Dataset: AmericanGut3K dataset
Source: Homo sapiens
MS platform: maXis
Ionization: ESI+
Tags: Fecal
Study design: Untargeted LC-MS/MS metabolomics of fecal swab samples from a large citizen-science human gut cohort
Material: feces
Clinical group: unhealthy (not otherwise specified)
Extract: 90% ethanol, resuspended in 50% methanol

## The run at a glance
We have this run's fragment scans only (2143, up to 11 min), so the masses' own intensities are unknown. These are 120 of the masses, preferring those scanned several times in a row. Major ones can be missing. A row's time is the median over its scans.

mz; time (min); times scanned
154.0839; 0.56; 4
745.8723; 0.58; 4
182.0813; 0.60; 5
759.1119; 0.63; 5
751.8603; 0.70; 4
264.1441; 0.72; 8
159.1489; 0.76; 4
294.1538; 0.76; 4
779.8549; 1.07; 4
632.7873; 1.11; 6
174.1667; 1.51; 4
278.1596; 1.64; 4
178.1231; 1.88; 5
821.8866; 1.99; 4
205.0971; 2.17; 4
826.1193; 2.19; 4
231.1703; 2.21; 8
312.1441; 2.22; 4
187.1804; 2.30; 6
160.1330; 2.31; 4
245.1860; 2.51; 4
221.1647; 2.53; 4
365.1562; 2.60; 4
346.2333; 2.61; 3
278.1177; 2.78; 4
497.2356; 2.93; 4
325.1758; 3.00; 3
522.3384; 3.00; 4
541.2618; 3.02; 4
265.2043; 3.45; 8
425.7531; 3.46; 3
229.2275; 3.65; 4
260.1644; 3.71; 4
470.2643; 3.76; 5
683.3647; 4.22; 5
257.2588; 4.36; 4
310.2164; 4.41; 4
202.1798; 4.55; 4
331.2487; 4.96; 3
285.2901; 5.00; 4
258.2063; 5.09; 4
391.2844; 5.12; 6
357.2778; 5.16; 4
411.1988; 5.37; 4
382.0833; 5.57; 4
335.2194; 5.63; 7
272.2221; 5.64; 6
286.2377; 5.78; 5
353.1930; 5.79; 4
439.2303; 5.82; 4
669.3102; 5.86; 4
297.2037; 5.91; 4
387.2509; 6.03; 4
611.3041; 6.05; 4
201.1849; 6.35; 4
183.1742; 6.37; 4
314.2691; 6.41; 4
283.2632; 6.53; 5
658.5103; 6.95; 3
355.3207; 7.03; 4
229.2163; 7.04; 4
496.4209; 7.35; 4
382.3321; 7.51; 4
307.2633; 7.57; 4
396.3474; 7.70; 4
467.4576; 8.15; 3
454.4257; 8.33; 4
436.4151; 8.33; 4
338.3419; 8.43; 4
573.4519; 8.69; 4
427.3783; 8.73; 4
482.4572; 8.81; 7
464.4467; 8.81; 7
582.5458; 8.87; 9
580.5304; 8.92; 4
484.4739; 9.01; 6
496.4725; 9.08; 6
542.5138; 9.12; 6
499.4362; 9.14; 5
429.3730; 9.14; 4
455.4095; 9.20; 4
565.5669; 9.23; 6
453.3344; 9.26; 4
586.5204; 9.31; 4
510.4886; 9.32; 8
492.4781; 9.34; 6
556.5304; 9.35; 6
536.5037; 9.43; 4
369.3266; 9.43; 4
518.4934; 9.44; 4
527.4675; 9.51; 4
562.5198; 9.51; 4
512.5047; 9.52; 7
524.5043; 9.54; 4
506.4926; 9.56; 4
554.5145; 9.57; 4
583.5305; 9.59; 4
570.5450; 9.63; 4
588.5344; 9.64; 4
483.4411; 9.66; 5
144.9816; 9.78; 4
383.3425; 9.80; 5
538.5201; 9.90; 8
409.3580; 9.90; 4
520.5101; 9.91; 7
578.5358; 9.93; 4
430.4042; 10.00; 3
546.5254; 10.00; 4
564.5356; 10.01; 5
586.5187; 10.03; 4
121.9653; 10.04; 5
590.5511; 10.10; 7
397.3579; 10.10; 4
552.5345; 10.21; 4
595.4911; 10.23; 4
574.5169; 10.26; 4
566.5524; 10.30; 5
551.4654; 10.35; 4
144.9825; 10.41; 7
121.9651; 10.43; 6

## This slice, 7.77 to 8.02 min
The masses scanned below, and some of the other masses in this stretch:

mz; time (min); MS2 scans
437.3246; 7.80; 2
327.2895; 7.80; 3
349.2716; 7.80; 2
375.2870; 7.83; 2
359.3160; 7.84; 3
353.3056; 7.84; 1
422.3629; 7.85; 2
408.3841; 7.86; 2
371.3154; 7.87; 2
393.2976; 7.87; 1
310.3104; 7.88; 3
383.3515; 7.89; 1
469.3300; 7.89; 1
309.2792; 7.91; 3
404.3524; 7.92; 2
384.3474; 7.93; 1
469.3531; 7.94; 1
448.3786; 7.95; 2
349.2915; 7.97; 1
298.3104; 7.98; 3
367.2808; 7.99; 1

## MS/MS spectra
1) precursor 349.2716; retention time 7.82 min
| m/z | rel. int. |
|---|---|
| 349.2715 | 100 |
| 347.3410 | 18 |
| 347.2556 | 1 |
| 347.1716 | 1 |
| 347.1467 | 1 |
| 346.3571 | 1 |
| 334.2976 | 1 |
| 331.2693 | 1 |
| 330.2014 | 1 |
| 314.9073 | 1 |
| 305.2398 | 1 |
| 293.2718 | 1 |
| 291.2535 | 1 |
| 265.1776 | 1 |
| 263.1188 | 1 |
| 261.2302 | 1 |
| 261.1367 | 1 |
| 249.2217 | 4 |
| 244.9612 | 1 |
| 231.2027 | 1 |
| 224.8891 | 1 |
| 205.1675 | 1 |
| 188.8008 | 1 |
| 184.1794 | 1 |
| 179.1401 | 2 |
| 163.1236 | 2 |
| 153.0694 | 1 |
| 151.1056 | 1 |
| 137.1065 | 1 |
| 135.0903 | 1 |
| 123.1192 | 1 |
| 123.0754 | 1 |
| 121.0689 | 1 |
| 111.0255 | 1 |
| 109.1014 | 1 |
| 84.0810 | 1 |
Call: The ion is C20H38NaO3+. Another ion of the same compound would help confirm this.

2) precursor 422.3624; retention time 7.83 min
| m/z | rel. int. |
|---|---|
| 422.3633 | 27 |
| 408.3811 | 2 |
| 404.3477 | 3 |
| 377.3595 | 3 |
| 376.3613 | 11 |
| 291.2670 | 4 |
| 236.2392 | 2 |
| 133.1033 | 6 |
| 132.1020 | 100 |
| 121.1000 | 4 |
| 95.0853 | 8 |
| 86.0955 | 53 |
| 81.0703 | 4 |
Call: [M+H]+ of FA 20:2 amide of leucine, C26H47NO3; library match, given at the level the spectrum supports.

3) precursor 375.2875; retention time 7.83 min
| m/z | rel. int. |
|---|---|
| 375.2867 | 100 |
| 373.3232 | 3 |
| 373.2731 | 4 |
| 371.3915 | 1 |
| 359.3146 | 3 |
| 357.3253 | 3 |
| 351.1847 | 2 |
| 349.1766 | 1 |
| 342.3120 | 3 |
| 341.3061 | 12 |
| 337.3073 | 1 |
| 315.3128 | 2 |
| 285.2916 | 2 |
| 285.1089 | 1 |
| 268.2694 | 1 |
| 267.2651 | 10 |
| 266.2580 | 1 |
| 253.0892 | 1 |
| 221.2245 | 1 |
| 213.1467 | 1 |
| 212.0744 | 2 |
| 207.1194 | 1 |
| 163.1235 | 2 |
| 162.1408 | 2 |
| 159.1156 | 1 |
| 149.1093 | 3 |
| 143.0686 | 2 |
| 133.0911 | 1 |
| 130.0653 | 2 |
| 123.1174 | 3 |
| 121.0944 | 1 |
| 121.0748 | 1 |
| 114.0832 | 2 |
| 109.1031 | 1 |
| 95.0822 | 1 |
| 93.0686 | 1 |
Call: Best ion formula, uncertain: C22H40NaO3+. Another ion of the same compound would help confirm this.

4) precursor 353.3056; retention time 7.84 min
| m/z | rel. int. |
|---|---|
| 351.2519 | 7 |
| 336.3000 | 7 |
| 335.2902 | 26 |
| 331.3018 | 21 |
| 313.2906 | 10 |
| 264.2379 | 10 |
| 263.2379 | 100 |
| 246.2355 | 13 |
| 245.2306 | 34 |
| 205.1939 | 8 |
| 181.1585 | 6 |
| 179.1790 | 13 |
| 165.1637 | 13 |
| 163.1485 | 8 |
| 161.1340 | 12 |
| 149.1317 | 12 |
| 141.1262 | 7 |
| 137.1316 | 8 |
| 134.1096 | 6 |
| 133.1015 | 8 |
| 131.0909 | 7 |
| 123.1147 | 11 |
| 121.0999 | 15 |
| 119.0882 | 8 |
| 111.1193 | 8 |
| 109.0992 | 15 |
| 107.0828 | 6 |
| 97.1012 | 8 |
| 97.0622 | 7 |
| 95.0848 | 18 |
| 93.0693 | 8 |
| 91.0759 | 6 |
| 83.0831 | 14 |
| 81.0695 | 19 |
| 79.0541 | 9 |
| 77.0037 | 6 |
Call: Best ion formula, uncertain: C22H41O3+.

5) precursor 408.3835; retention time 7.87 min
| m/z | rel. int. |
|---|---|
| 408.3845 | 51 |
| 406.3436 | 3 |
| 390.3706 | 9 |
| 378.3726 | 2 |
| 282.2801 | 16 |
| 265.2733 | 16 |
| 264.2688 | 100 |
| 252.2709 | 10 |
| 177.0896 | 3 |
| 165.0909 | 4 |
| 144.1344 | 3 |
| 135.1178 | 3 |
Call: The ion is C26H50NO2+. This scan alone may not settle the call.

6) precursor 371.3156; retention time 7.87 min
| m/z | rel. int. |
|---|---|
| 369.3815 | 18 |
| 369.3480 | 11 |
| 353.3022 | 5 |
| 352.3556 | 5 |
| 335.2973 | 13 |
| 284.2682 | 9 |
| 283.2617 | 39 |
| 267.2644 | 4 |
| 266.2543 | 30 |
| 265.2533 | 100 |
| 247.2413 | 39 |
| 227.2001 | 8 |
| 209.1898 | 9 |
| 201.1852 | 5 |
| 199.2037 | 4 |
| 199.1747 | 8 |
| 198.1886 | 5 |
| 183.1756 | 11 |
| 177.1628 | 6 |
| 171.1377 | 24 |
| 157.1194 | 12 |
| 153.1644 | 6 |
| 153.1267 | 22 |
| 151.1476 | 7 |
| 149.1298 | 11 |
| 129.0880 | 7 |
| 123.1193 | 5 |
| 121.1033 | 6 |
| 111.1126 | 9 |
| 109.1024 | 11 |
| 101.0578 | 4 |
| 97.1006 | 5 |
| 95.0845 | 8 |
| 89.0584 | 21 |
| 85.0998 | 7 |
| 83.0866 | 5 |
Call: Best ion formula, uncertain: C22H43O4+. This scan alone may not settle the call.

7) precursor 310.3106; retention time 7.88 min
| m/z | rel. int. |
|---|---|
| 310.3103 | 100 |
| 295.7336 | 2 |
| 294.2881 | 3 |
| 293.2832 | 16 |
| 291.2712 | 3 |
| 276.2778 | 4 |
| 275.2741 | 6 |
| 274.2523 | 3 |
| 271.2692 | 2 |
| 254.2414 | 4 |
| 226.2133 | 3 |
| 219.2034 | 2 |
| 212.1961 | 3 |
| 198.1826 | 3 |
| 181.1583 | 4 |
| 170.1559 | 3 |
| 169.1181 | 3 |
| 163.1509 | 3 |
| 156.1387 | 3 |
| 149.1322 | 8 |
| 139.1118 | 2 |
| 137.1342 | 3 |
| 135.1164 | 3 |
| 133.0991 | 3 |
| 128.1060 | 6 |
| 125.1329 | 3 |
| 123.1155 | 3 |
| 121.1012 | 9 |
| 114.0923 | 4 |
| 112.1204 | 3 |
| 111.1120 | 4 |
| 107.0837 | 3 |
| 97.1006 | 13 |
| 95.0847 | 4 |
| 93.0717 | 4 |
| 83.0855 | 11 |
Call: Neutral losses: NH3 to 293.2832. Likely the lipid FA 20:1 amide (C20H39NO, [M+H]+).

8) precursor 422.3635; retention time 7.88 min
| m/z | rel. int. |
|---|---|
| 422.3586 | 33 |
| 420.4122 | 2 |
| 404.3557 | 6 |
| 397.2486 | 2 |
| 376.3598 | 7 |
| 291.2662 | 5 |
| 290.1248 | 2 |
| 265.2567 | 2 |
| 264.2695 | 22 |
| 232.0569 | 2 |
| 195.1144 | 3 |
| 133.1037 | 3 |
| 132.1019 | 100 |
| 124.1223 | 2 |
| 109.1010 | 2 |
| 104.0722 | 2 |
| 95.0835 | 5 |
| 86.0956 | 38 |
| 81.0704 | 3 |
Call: Ion C26H48NO3+, likely [M+H]+ of C26H47NO3; structure open. This scan alone may not settle the call.

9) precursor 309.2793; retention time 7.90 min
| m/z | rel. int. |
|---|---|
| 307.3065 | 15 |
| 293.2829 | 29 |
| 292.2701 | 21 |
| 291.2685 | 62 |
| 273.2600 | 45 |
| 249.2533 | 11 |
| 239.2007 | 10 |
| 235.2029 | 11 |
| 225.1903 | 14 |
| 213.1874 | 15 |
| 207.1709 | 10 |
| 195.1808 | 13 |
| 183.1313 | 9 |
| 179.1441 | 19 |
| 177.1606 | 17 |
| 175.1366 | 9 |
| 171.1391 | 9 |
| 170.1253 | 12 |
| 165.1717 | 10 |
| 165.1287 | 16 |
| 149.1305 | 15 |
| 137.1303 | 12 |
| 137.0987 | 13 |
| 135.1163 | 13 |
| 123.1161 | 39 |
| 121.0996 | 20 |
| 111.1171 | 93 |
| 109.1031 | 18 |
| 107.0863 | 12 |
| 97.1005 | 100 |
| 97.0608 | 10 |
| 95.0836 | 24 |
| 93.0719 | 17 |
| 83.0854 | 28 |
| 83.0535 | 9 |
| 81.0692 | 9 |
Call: Neutral losses: H2O to 291.2685. The ion is C20H37O2+.

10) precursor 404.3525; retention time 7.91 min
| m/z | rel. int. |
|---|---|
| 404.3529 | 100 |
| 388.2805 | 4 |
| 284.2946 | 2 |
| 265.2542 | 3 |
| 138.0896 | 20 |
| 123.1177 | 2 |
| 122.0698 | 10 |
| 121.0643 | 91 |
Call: The ion is C26H46NO2+. This scan alone may not settle the call.

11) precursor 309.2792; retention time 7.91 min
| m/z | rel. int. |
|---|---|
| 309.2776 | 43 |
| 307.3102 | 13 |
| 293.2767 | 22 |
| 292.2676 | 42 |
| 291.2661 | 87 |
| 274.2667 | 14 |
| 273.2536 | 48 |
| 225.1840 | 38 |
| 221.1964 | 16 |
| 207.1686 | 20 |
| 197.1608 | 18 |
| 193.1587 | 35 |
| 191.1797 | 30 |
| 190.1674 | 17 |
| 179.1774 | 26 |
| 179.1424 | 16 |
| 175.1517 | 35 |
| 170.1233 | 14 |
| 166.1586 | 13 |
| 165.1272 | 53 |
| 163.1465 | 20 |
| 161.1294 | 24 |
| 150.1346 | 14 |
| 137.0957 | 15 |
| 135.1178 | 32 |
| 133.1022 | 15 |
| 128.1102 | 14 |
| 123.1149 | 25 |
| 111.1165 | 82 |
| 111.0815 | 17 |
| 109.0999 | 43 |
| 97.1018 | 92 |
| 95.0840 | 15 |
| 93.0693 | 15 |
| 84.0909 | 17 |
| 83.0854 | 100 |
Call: The ion is C20H37O2+. This scan alone may not settle the call.

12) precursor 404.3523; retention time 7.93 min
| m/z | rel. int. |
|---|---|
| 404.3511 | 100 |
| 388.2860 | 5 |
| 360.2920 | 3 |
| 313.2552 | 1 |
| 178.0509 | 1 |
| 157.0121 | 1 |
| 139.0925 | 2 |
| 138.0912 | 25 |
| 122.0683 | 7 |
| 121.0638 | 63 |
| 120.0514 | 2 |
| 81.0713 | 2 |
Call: Ion C26H46NO2+, likely [M+H]+ of C26H45NO2; structure open. This scan alone may not settle the call.
Possible structures for C26H45NO2 [M+H]+ (probability): C18 0 N-Acyl Tyramine, CCCCCCCCCCCCCCCCCC(=O)NCCc1ccc(O)cc1 (in silico) 8%; CCCCCCCCCCCCCCCCCC(=O)NCCc1cccc(O)c1 (in silico) 4%; N-[(4-methoxyphenyl)methyl]octadecanamide, CCCCCCCCCCCCCCCCCC(=O)NCc1ccc(OC)cc1 3%; none of these 85%

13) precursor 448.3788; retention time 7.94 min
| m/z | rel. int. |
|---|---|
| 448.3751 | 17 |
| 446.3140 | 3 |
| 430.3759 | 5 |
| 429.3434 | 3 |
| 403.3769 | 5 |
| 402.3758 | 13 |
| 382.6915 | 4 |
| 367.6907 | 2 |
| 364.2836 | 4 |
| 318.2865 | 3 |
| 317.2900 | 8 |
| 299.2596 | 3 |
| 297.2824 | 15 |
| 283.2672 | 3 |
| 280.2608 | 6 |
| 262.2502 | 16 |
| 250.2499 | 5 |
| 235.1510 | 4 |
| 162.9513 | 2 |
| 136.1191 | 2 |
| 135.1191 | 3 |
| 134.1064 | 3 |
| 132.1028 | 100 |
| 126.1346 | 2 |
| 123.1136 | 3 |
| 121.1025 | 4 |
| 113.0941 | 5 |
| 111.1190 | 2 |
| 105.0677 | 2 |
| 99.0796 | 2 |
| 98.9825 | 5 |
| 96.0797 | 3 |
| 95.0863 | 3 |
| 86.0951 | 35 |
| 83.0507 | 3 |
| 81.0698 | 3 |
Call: The ion is C28H50NO3+.

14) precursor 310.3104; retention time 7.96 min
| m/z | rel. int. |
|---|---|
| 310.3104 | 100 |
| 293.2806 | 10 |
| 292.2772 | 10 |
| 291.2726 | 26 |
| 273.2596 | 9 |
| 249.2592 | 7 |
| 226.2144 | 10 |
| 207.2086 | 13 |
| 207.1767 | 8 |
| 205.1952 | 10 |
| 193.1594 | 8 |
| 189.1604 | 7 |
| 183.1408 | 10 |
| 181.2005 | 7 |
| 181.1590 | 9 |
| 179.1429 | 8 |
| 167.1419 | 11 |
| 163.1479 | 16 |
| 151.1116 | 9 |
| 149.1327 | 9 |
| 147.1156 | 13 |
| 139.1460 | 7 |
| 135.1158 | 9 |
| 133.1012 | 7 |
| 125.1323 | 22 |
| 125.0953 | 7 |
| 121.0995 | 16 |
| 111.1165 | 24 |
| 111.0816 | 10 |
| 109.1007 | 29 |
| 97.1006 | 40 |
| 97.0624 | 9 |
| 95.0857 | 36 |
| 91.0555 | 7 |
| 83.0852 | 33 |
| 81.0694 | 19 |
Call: Tentatively the lipid FA 20:1 amide (C20H39NO, [M+H]+).

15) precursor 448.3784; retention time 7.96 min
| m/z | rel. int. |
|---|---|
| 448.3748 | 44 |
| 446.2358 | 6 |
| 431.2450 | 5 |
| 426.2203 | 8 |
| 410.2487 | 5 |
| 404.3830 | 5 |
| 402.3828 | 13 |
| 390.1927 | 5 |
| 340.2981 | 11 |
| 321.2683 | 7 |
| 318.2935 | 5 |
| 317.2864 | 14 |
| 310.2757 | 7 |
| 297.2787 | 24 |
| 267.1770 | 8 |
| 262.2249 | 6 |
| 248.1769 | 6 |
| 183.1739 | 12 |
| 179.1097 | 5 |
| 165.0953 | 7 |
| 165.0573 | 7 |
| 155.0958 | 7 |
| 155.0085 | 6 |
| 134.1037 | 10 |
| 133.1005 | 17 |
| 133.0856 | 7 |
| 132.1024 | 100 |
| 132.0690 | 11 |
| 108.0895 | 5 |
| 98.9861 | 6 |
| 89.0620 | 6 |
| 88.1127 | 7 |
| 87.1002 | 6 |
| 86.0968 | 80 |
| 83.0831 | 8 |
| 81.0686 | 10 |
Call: Ion C28H50NO3+, likely [M+H]+ of C28H49NO3; structure open.

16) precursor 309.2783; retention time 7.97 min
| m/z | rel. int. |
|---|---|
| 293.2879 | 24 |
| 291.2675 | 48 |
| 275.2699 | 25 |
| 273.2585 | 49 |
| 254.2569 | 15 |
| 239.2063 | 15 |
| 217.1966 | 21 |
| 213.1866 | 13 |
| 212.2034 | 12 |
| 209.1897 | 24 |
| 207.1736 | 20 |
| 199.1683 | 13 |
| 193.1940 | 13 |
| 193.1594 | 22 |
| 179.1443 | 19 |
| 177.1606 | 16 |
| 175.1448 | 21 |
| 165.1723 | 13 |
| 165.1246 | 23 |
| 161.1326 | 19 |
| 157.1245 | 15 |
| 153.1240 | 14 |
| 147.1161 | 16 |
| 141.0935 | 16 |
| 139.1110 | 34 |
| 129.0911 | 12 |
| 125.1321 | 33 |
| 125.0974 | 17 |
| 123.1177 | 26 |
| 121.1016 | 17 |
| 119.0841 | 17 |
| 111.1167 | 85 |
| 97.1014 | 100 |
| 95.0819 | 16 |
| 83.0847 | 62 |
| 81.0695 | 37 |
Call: The ion is C20H37O2+.

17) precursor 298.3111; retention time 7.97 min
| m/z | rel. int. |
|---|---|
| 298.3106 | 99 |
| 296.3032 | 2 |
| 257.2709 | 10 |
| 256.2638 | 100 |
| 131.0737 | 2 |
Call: Neutral losses: C3H6 to 256.2638. Ion C19H40NO+, likely [M+H]+ of C19H39NO; structure open.

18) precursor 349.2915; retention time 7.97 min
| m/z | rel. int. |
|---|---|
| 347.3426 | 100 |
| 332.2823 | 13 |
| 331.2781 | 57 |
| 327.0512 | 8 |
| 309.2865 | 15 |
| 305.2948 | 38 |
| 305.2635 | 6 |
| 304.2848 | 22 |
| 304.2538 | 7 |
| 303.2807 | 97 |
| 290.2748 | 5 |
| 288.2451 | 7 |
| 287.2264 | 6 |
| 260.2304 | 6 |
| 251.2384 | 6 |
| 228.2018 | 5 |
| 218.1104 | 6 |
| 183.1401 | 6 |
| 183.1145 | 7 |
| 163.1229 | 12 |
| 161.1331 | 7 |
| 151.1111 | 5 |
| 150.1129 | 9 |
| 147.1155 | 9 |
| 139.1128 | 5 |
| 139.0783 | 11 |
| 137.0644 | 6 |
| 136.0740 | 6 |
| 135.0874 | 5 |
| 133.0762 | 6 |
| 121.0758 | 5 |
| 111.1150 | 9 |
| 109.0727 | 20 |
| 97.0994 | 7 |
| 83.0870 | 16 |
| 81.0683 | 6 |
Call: No annotation.

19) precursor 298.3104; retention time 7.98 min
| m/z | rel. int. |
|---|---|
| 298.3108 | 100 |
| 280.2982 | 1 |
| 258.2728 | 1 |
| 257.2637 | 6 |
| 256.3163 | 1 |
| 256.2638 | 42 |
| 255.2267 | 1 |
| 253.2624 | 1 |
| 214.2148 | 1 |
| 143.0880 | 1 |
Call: Neutral losses: C3H6 to 256.2638. The ion is C19H40NO+. This scan alone may not settle the call.

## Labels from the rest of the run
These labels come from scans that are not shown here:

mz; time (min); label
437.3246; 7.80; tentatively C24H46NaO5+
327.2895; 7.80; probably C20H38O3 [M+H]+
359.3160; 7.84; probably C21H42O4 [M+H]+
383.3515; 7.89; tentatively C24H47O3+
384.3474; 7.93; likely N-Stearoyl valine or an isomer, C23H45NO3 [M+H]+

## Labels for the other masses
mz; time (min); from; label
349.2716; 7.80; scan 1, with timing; probably [M+Na]+ of the molecule that gives 327.2895 (C20H38O3)
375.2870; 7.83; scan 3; tentatively C22H40NaO3+
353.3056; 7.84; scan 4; tentatively C22H41O3+
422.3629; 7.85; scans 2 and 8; putatively FA 20:2 amide of leucine, C26H47NO3 [M+H]+
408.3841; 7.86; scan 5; probably C26H50NO2+
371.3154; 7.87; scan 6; tentatively C22H43O4+
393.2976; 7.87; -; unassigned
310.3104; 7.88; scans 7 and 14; likely FA 20:1 amide, C20H39NO [M+H]+
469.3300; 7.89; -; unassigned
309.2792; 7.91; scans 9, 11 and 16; probably C20H37O2+
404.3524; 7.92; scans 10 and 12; probably C26H45NO2 [M+H]+
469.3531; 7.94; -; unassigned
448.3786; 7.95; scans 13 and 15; probably C28H49NO3 [M+H]+
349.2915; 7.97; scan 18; unassigned
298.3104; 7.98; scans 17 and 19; probably C19H39NO [M+H]+
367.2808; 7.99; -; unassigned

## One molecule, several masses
- At 7.80 min, 2 masses probably come from one molecule, C20H38O3: 327.2895 [M+H]+ and 349.2716 [M+Na]+.